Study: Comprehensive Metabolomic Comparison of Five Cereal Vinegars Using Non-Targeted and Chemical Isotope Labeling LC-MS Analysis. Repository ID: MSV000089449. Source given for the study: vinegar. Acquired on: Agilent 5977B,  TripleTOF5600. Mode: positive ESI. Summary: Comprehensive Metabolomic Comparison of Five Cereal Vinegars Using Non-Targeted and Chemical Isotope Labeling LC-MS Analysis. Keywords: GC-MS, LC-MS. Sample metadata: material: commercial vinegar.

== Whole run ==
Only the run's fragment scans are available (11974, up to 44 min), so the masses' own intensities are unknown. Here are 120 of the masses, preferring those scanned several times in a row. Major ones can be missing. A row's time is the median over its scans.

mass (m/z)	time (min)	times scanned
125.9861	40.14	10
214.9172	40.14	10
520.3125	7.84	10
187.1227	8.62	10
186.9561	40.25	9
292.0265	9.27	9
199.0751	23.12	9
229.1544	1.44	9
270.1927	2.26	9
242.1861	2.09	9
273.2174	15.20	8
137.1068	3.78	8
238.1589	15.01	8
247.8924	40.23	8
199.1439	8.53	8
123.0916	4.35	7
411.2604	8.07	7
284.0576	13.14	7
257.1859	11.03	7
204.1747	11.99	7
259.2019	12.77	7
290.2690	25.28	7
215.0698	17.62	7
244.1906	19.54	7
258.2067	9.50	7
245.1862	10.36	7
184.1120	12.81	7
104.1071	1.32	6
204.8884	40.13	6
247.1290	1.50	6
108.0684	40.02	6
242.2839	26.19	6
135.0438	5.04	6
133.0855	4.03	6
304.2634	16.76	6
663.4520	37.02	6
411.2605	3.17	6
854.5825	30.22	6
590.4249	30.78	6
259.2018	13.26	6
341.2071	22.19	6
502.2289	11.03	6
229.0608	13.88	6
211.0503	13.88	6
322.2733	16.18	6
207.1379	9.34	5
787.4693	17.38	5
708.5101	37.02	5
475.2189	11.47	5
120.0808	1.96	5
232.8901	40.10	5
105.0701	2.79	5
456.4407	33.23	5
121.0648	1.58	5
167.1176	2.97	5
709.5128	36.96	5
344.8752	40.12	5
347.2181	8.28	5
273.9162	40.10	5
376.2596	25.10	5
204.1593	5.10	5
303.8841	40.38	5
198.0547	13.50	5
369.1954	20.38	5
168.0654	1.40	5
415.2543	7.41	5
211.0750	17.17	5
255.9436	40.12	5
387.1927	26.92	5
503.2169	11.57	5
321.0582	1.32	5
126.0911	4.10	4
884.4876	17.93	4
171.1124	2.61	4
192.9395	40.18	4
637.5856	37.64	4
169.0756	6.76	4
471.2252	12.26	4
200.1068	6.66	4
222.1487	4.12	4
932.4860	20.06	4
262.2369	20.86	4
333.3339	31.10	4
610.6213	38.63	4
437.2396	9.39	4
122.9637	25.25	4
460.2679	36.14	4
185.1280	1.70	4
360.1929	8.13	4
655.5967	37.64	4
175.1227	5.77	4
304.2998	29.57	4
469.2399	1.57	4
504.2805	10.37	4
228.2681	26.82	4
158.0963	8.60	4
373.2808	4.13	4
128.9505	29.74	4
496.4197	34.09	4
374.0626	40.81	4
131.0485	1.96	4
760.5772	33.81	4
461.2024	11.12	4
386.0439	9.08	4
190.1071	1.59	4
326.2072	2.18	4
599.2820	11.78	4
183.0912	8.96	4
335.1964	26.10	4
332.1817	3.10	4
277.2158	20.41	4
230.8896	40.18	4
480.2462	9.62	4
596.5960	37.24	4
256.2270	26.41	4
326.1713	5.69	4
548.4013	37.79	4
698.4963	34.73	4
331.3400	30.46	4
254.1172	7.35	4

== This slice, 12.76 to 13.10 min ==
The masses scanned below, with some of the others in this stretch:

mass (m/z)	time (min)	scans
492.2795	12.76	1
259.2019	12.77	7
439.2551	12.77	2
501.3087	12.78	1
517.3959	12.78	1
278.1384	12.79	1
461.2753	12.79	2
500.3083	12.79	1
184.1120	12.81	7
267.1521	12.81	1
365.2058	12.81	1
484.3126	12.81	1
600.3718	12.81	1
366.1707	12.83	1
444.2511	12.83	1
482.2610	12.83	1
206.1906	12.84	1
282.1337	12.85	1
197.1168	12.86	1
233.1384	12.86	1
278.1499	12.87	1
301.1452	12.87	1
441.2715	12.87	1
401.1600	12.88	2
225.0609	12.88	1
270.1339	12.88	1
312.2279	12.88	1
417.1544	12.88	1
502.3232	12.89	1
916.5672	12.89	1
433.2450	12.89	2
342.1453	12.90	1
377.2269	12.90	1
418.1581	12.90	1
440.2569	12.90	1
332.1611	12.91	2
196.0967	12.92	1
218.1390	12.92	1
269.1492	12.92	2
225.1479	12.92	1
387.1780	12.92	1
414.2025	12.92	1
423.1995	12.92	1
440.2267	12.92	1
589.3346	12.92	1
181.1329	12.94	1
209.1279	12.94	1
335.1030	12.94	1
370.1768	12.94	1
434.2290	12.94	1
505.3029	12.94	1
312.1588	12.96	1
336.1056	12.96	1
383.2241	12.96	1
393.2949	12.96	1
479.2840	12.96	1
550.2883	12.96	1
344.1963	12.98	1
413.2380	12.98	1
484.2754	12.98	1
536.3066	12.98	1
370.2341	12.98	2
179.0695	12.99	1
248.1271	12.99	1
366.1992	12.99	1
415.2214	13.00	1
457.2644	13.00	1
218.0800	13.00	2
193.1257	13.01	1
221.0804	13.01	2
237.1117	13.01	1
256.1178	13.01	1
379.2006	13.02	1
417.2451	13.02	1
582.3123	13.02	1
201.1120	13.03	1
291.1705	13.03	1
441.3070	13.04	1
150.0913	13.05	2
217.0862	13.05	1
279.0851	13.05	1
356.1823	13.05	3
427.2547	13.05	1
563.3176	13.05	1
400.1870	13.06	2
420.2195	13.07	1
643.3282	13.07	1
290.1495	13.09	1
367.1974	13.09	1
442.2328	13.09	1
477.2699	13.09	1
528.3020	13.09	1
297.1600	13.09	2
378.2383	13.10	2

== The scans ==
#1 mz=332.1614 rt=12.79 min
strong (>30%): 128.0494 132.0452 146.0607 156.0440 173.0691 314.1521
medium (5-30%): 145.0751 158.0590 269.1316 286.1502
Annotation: Formula C15H26NO5P ([M+H]+), rings plus double bonds: 4. No structure assigned.
Assigned peaks: 314.1521 C15H25NO4P+ (H2O lost); 269.1316 C14H22O3P+ (CH5NO2 lost); 158.0590 C3H13NO4P+; 156.0440 C10H6NO+; 146.0607 C9H8NO+; 132.0452 C8H6NO+; 128.0494 C9H6N+

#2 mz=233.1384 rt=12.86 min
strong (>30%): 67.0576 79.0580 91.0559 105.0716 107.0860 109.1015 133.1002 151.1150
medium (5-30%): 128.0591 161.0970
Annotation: Low-mass fragments fit 109.1015 C8H13+. No formula scored well. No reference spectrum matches.

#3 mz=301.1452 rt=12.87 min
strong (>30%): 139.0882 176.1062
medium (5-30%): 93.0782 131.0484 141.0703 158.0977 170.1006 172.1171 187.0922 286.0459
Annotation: Low-mass fragments fit 158.0977 C11H12N+, 141.0703 C11H9+. No formula scored well. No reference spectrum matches.

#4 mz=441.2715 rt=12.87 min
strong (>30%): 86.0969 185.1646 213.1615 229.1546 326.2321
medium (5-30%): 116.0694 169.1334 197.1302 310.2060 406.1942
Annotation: Low-mass fragments fit 86.0969 C5H12N+. No formula scored well. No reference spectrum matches.

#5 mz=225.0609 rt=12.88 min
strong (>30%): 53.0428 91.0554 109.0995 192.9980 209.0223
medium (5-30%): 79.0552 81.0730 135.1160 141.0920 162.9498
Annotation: Low-mass fragments fit 91.0554 C7H7+, 79.0552 C6H7+. No formula scored well. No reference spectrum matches.

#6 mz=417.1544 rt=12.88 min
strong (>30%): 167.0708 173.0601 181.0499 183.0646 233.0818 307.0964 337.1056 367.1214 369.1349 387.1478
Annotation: Tentative formulas, best first: C20H22FN4O5+, score 0.69; C23H21N4O4+, score 0.12. If right, neutral C20H21FN4O5, [M+H]+. Assuming C20H22FN4O5+: assigned product ions: 387.1478 C19H20FN4O4+, 369.1349 C19H18FN4O3+, 367.1214 C19H16FN4O3+, 183.0646 C9H11O4+. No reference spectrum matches.

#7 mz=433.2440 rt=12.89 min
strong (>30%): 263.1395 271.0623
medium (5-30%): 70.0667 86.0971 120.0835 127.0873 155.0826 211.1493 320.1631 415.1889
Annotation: The ion is C22H33N4O5+. This scan alone may not settle the call.

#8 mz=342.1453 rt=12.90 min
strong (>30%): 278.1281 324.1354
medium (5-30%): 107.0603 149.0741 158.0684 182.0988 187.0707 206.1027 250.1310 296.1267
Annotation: Neutral losses: H2O to 324.1354. Low-mass fragments fit 107.0603 C6H7N2+. No formula scored well. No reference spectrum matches.

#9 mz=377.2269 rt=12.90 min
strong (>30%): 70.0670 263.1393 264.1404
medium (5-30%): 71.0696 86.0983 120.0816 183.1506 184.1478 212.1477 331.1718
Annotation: Tentative composition C17H33N2O7+. This spectrum alone may not be enough to confirm it. Some main peaks are unassigned, so the spectrum may be mixed.

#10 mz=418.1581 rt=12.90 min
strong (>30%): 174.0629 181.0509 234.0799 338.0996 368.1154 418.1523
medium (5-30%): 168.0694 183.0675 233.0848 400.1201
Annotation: The ion is C22H25O8+. The selected precursor is its M+1 isotope peak.

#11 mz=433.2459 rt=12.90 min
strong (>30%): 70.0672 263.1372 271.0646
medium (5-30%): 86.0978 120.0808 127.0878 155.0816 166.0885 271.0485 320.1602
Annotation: Ion C22H33N4O5+, likely [M+H]+ of C22H32N4O5; structure open. (p = 0.96). Likely class: Polypeptides.
Ranked candidates for C22H32N4O5 [M+H]+: CC(C)CC(N)C(=O)NCC(=O)N1CCCC1C(=O)NC(Cc1ccccc1)C(=O)O (in silico) (0.09); CCC(C)C(N)C(=O)NCC(=O)N1CCCC1C(=O)NC(Cc1ccccc1)C(=O)O (in silico) (0.05); other (0.86)
Assigned peaks: 320.1602 C16H22N3O4+; 263.1372 C9H19N4O5+; 155.0816 C7H11N2O2+; 127.0878 C6H11N2O+; 120.0808 C8H10N+

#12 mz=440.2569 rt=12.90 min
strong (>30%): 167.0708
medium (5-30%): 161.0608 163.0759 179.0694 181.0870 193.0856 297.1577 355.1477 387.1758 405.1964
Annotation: Ion C21H35N4O6+, likely [M+H]+ of C21H34N4O6; structure open. The selected precursor is its M+1 isotope peak. (p = 0.78)

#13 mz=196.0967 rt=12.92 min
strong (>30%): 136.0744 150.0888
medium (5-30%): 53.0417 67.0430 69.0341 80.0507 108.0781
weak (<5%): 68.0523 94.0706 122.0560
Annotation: Low-mass fragments fit 80.0507 C5H6N+, 69.0341 C4H5O+. No formula scored well. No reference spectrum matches.

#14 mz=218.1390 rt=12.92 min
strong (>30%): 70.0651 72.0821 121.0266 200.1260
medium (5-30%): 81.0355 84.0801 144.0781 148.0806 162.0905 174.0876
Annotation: Tentative composition C10H20NO4+.

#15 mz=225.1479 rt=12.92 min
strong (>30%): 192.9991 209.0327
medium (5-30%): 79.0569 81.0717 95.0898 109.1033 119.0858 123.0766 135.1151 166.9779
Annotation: The ion is C13H21O3+. Some main peaks are unassigned, so the spectrum may be mixed.

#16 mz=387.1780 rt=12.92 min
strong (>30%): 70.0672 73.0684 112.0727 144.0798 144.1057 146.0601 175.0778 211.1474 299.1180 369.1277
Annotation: Neutral losses: C6H8O6 to 211.1474. No formula scored well. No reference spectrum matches.

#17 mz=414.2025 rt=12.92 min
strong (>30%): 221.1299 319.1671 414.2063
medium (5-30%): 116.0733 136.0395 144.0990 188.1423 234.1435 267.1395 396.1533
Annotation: The ion is C22H28N3O5+. (p = 0.98).
Assigned peaks: 414.2063 precursor; 319.1671 C17H23N2O4+ (C5H5NO lost); 267.1395 C18H19O2+; 221.1299 C12H17N2O2+; 188.1423 C13H18N+; 136.0395 C7H6NO2+

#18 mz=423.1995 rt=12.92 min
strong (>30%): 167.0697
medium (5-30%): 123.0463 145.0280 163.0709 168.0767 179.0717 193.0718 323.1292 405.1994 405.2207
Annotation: Tentative composition C22H31O8+. (p = 0.57).
Ranked candidates for C22H30O8 [M+H]+: 5,5'-Dimethoxysecoisolariciresinol, COc1cc(CC(CO)C(CO)Cc2cc(OC)c(O)c(OC)c2)cc(OC)c1O (0.38); other (0.62)
Assigned peaks: 323.1292 C20H19O4+; 193.0718 C7H13O6+; 179.0717 C10H11O3+; 167.0697 C9H11O3+; 145.0280 C9H5O2+

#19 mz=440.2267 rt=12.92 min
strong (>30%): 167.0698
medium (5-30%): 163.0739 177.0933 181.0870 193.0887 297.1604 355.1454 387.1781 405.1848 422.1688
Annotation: Ion C22H34NO8+, likely [M+NH4]+ of C22H30O8; structure open. (p = 0.72).
Ranked candidates for C22H30O8 [M+NH4]+: 5,5'-Dimethoxysecoisolariciresinol, COc1cc(CC(CO)C(CO)Cc2cc(OC)c(O)c(OC)c2)cc(OC)c1O (0.29); other (0.71)
Assigned peaks: 387.1781 C22H27O6+ (2 H2O + NH3 lost); 193.0887 C14H11N+•; 181.0870 C10H13O3+; 167.0698 C9H11O3+

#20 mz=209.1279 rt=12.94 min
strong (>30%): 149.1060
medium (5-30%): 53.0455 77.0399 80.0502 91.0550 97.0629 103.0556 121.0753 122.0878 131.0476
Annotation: Low-mass fragments fit 91.0550 C7H7+, 80.0502 C5H6N+. No formula scored well. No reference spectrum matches.

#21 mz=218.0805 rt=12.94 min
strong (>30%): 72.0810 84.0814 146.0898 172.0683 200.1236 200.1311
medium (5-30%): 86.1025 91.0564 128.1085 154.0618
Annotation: Low-mass fragments fit 84.0814 C5H10N+, 72.0810 C4H10N+. No formula scored well. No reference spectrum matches.

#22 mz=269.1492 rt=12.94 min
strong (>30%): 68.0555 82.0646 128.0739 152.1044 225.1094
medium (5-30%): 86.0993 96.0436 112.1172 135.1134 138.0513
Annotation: Tentative composition C13H21N2O4+. This spectrum alone may not be enough to confirm it.

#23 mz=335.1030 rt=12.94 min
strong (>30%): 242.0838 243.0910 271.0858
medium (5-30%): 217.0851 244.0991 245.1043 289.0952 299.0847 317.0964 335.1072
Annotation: Ion C19H15N2O4+, likely [M+H]+ of C19H14N2O4; structure open. (p = 0.96).
Assigned peaks: 271.0858 C18H11N2O+ (CH2O2 + H2O lost); 243.0910 C17H11N2+ (C2H4O4 lost); 242.0838 C17H10N2+•

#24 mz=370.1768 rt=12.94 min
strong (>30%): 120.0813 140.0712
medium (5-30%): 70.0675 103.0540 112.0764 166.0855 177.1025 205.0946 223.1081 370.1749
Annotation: Likely Phe-Gly-Phe, NC(Cc1ccccc1)C(=O)NCC(=O)NC(Cc1ccccc1)C(=O)O or a close isomer (C20H23N3O4, [M+H]+). (p = 0.73).
Assigned peaks: 370.1749 precursor; 223.1081 C11H15N2O3+; 177.1025 C10H13N2O+; 166.0855 C9H12NO2+; 140.0712 C7H10NO2+; 120.0813 C8H10N+; 112.0764 C6H10NO+; 103.0540 C8H7+

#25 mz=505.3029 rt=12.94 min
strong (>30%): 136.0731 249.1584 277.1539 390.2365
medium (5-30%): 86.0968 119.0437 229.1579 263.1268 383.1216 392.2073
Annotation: Ion C26H41N4O6+, likely [M+H]+ of C26H40N4O6; structure open. (p = 0.86).
Assigned peaks: 392.2073 C21H30NO6+; 277.1539 C15H21N2O3+; 249.1584 C14H21N2O2+; 86.0968 C5H12N+

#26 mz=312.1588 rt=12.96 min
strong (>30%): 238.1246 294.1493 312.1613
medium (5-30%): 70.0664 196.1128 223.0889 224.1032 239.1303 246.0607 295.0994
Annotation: Ion C19H22NO3+, likely [M+H]+ of C19H21NO3; structure open. (p = 0.87).
Assigned peaks: 312.1613 precursor; 294.1493 C19H20NO2+ (H2O lost); 238.1246 C16H16NO+ (C3H6O2 lost); 196.1128 C14H14N+; 70.0664 C4H8N+

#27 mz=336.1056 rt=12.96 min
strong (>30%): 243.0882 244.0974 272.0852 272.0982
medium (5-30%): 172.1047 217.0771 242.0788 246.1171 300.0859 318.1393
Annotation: The ion is C19H15N2O4+. The selected precursor is its M+1 isotope peak.

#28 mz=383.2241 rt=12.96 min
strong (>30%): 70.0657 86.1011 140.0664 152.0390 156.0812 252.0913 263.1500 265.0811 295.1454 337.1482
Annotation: Low-mass fragments fit 156.0812 C11H10N+, 70.0657 C4H8N+. No formula scored well. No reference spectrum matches.

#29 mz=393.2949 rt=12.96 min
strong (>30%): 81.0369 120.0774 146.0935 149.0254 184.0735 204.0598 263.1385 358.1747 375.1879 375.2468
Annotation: No formula scored well. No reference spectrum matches.

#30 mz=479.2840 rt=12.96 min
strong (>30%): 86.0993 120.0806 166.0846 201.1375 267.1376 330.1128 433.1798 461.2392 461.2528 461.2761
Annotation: Neutral losses: H2O to 461.2761. Low-mass fragments fit 120.0806 C8H10N+. No formula scored well. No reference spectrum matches.

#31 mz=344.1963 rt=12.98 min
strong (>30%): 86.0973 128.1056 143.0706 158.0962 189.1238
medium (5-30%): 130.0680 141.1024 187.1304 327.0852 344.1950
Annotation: Low-mass fragments fit 158.0962 C11H12N+, 86.0973 C5H12N+. No formula scored well. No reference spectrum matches.

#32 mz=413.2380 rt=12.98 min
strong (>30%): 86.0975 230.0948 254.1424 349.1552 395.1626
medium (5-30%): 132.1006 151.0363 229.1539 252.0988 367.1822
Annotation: Low-mass fragments fit 86.0975 C5H12N+. No formula scored well. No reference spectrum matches.

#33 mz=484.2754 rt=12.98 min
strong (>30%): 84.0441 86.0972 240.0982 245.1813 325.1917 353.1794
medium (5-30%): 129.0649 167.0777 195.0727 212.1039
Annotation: Ion C22H38N5O7+, likely [M+H]+ of C22H37N5O7; structure open. (p = 0.82).
Ranked candidates for C22H37N5O7 [M+H]+: CCC(C)C(NC(=O)C(NC(=O)C(CCC(N)=O)NC(=O)C1CCC(=O)N1)C(C)CC)C(=O)O (in silico) (0.06); CCC(C)C(NC(=O)C(CCC(N)=O)NC(=O)C1CCC(=O)N1)C(=O)NC(CC(C)C)C(=O)O (in silico) (0.04); other (0.90)
Assigned peaks: 325.1917 C20H25N2O2+; 240.0982 C10H14N3O4+; 212.1039 C9H14N3O3+; 195.0727 C4H11N4O5+; 86.0972 C5H12N+; 84.0441 C4H6NO+

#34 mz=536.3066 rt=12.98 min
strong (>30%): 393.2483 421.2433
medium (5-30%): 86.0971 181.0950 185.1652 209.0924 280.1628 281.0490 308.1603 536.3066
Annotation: Ion C26H42N5O7+, likely [M+H]+ of C26H41N5O7; structure open. (p = 0.86). Likely class: Polypeptides.
Ranked candidates for C26H41N5O7 [M+H]+: CCC(C)C(NC(=O)C(NC(=O)C1CCCN1C(=O)C1CCC(=O)N1)C(C)C)C(=O)N1CCCC1C(=O)O (in silico) (0.11); other (0.89)
Assigned peaks: 536.3066 precursor; 421.2433 C21H33N4O5+; 393.2483 C20H33N4O4+; 308.1603 C15H22N3O4+; 280.1628 C9H22N5O5+; 209.0924 C10H13N2O3+; 185.1652 C10H21N2O+; 86.0971 C5H12N+

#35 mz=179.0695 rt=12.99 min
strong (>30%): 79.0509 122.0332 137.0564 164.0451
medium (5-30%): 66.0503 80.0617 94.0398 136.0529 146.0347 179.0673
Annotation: No formula scored well. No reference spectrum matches.

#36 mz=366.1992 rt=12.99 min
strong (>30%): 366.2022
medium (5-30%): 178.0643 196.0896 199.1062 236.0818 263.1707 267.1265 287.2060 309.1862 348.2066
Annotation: Tentative composition C16H29N3NaO5+. This ion alone may not settle the call.

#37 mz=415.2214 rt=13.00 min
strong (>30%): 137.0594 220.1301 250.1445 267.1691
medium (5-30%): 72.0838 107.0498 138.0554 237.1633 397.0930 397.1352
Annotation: Low-mass fragments fit 107.0498 C7H7O+. Tentative formulas, best first: C23H31N2O5+, score 0.29. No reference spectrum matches.

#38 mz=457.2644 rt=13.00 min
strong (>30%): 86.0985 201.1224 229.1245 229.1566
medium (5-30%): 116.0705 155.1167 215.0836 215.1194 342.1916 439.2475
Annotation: Tentative composition C21H37N4O7+. (p = 0.54).
Assigned peaks: 342.1916 C17H28NO6+; 229.1566 C11H21N2O3+; 215.1194 C13H15N2O+; 201.1224 C9H17N2O3+; 116.0705 C5H10NO2+

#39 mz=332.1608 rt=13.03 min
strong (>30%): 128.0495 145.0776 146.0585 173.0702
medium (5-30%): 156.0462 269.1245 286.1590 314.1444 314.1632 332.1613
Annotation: Low-mass fragments fit 128.0495 C9H6N+. No formula scored well. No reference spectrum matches.

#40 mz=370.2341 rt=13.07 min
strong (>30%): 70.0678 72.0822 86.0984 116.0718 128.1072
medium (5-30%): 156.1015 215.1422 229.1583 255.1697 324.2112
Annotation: Tentative composition C18H32N3O5+. This scan alone may not settle the call.

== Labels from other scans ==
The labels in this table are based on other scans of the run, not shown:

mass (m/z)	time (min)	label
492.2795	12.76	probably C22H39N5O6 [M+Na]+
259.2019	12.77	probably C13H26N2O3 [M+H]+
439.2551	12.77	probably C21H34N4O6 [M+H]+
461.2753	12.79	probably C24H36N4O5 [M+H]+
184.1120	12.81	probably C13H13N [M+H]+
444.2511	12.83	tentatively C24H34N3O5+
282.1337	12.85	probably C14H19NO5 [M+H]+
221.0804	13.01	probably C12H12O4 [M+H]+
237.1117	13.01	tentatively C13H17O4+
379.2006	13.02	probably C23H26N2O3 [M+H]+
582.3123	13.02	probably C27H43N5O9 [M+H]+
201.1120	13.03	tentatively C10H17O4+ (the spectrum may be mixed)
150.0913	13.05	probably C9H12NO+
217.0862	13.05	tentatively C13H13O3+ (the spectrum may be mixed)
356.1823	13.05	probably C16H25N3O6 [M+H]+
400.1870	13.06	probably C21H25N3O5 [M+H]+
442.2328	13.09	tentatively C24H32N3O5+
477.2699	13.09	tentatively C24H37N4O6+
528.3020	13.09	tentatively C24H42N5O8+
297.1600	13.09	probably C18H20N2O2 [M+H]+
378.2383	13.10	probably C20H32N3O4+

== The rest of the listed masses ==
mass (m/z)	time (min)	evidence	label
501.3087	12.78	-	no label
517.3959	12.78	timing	probably [2M+H]+ of the molecule that gives 259.2019 (C13H26N2O3)
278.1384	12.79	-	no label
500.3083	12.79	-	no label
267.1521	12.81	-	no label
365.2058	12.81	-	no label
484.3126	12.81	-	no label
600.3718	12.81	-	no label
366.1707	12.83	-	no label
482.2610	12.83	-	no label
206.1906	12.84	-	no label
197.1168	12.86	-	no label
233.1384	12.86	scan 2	no label
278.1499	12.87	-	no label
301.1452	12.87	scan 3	no label
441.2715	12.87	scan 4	no label
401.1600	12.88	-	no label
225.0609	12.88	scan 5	no label
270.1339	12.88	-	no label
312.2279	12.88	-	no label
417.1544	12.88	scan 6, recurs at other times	no label (perhaps background, or a peak's tail)
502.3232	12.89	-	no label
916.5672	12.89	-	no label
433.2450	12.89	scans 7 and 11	probably C22H32N4O5 [M+H]+
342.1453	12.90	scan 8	no label
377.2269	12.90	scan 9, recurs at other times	tentatively C17H33N2O7+ (the spectrum may be mixed) (perhaps background, or a peak's tail)
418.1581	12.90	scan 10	perhaps an isotope peak of C22H25O8+
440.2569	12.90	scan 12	perhaps an isotope peak of C21H35N4O6+
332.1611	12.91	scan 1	probably C15H26NO5P [M+H]+
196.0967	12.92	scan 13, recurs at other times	no label (perhaps background, or a peak's tail)
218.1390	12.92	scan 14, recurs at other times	tentatively C10H20NO4+ (perhaps background, or a peak's tail)
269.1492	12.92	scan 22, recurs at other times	tentatively C13H21N2O4+ (perhaps background, or a peak's tail)
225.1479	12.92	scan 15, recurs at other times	probably C13H21O3+ (the spectrum may be mixed) (perhaps background, or a peak's tail)
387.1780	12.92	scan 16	no label
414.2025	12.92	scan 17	C22H28N3O5+
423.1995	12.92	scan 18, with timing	probably [M+H]+ of the molecule that gives 440.2267 (C22H30O8)
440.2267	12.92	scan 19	probably C22H30O8 [M+NH4]+
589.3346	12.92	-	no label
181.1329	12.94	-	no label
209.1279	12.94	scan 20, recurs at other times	no label (perhaps background, or a peak's tail)
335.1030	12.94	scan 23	probably C19H14N2O4 [M+H]+
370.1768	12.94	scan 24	likely Phe-Gly-Phe or an isomer, C20H23N3O4 [M+H]+
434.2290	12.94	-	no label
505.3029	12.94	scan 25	probably C26H40N4O6 [M+H]+
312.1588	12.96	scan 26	probably C19H21NO3 [M+H]+
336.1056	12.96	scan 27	perhaps an isotope peak of C19H15N2O4+
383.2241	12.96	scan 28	no label
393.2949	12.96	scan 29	no label
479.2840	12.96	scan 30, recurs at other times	no label (perhaps background, or a peak's tail)
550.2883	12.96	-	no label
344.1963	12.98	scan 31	no label
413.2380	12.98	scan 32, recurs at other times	no label (perhaps background, or a peak's tail)
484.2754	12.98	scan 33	probably C22H37N5O7 [M+H]+
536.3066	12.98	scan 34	probably C26H41N5O7 [M+H]+
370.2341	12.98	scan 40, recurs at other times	tentatively C18H32N3O5+ (perhaps background, or a peak's tail)
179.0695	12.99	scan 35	no label
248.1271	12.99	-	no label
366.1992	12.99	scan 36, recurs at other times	tentatively C16H29N3NaO5+ (perhaps background, or a peak's tail)
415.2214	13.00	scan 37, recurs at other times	no label (perhaps background, or a peak's tail)
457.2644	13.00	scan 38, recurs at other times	tentatively C21H37N4O7+ (perhaps background, or a peak's tail)
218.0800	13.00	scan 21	no label
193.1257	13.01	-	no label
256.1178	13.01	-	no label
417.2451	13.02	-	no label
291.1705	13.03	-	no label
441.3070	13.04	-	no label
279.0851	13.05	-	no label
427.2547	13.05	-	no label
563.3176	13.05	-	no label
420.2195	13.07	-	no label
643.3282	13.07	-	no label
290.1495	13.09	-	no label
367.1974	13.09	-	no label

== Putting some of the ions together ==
- At 12.77 min, 2 masses probably come from one molecule, C13H26N2O3: 259.2019 [M+H]+ and 517.3959 [2M+H]+.
- At 12.92 min, 2 masses probably come from one molecule, C22H30O8: 440.2267 [M+NH4]+ and 423.1995 [M+H]+.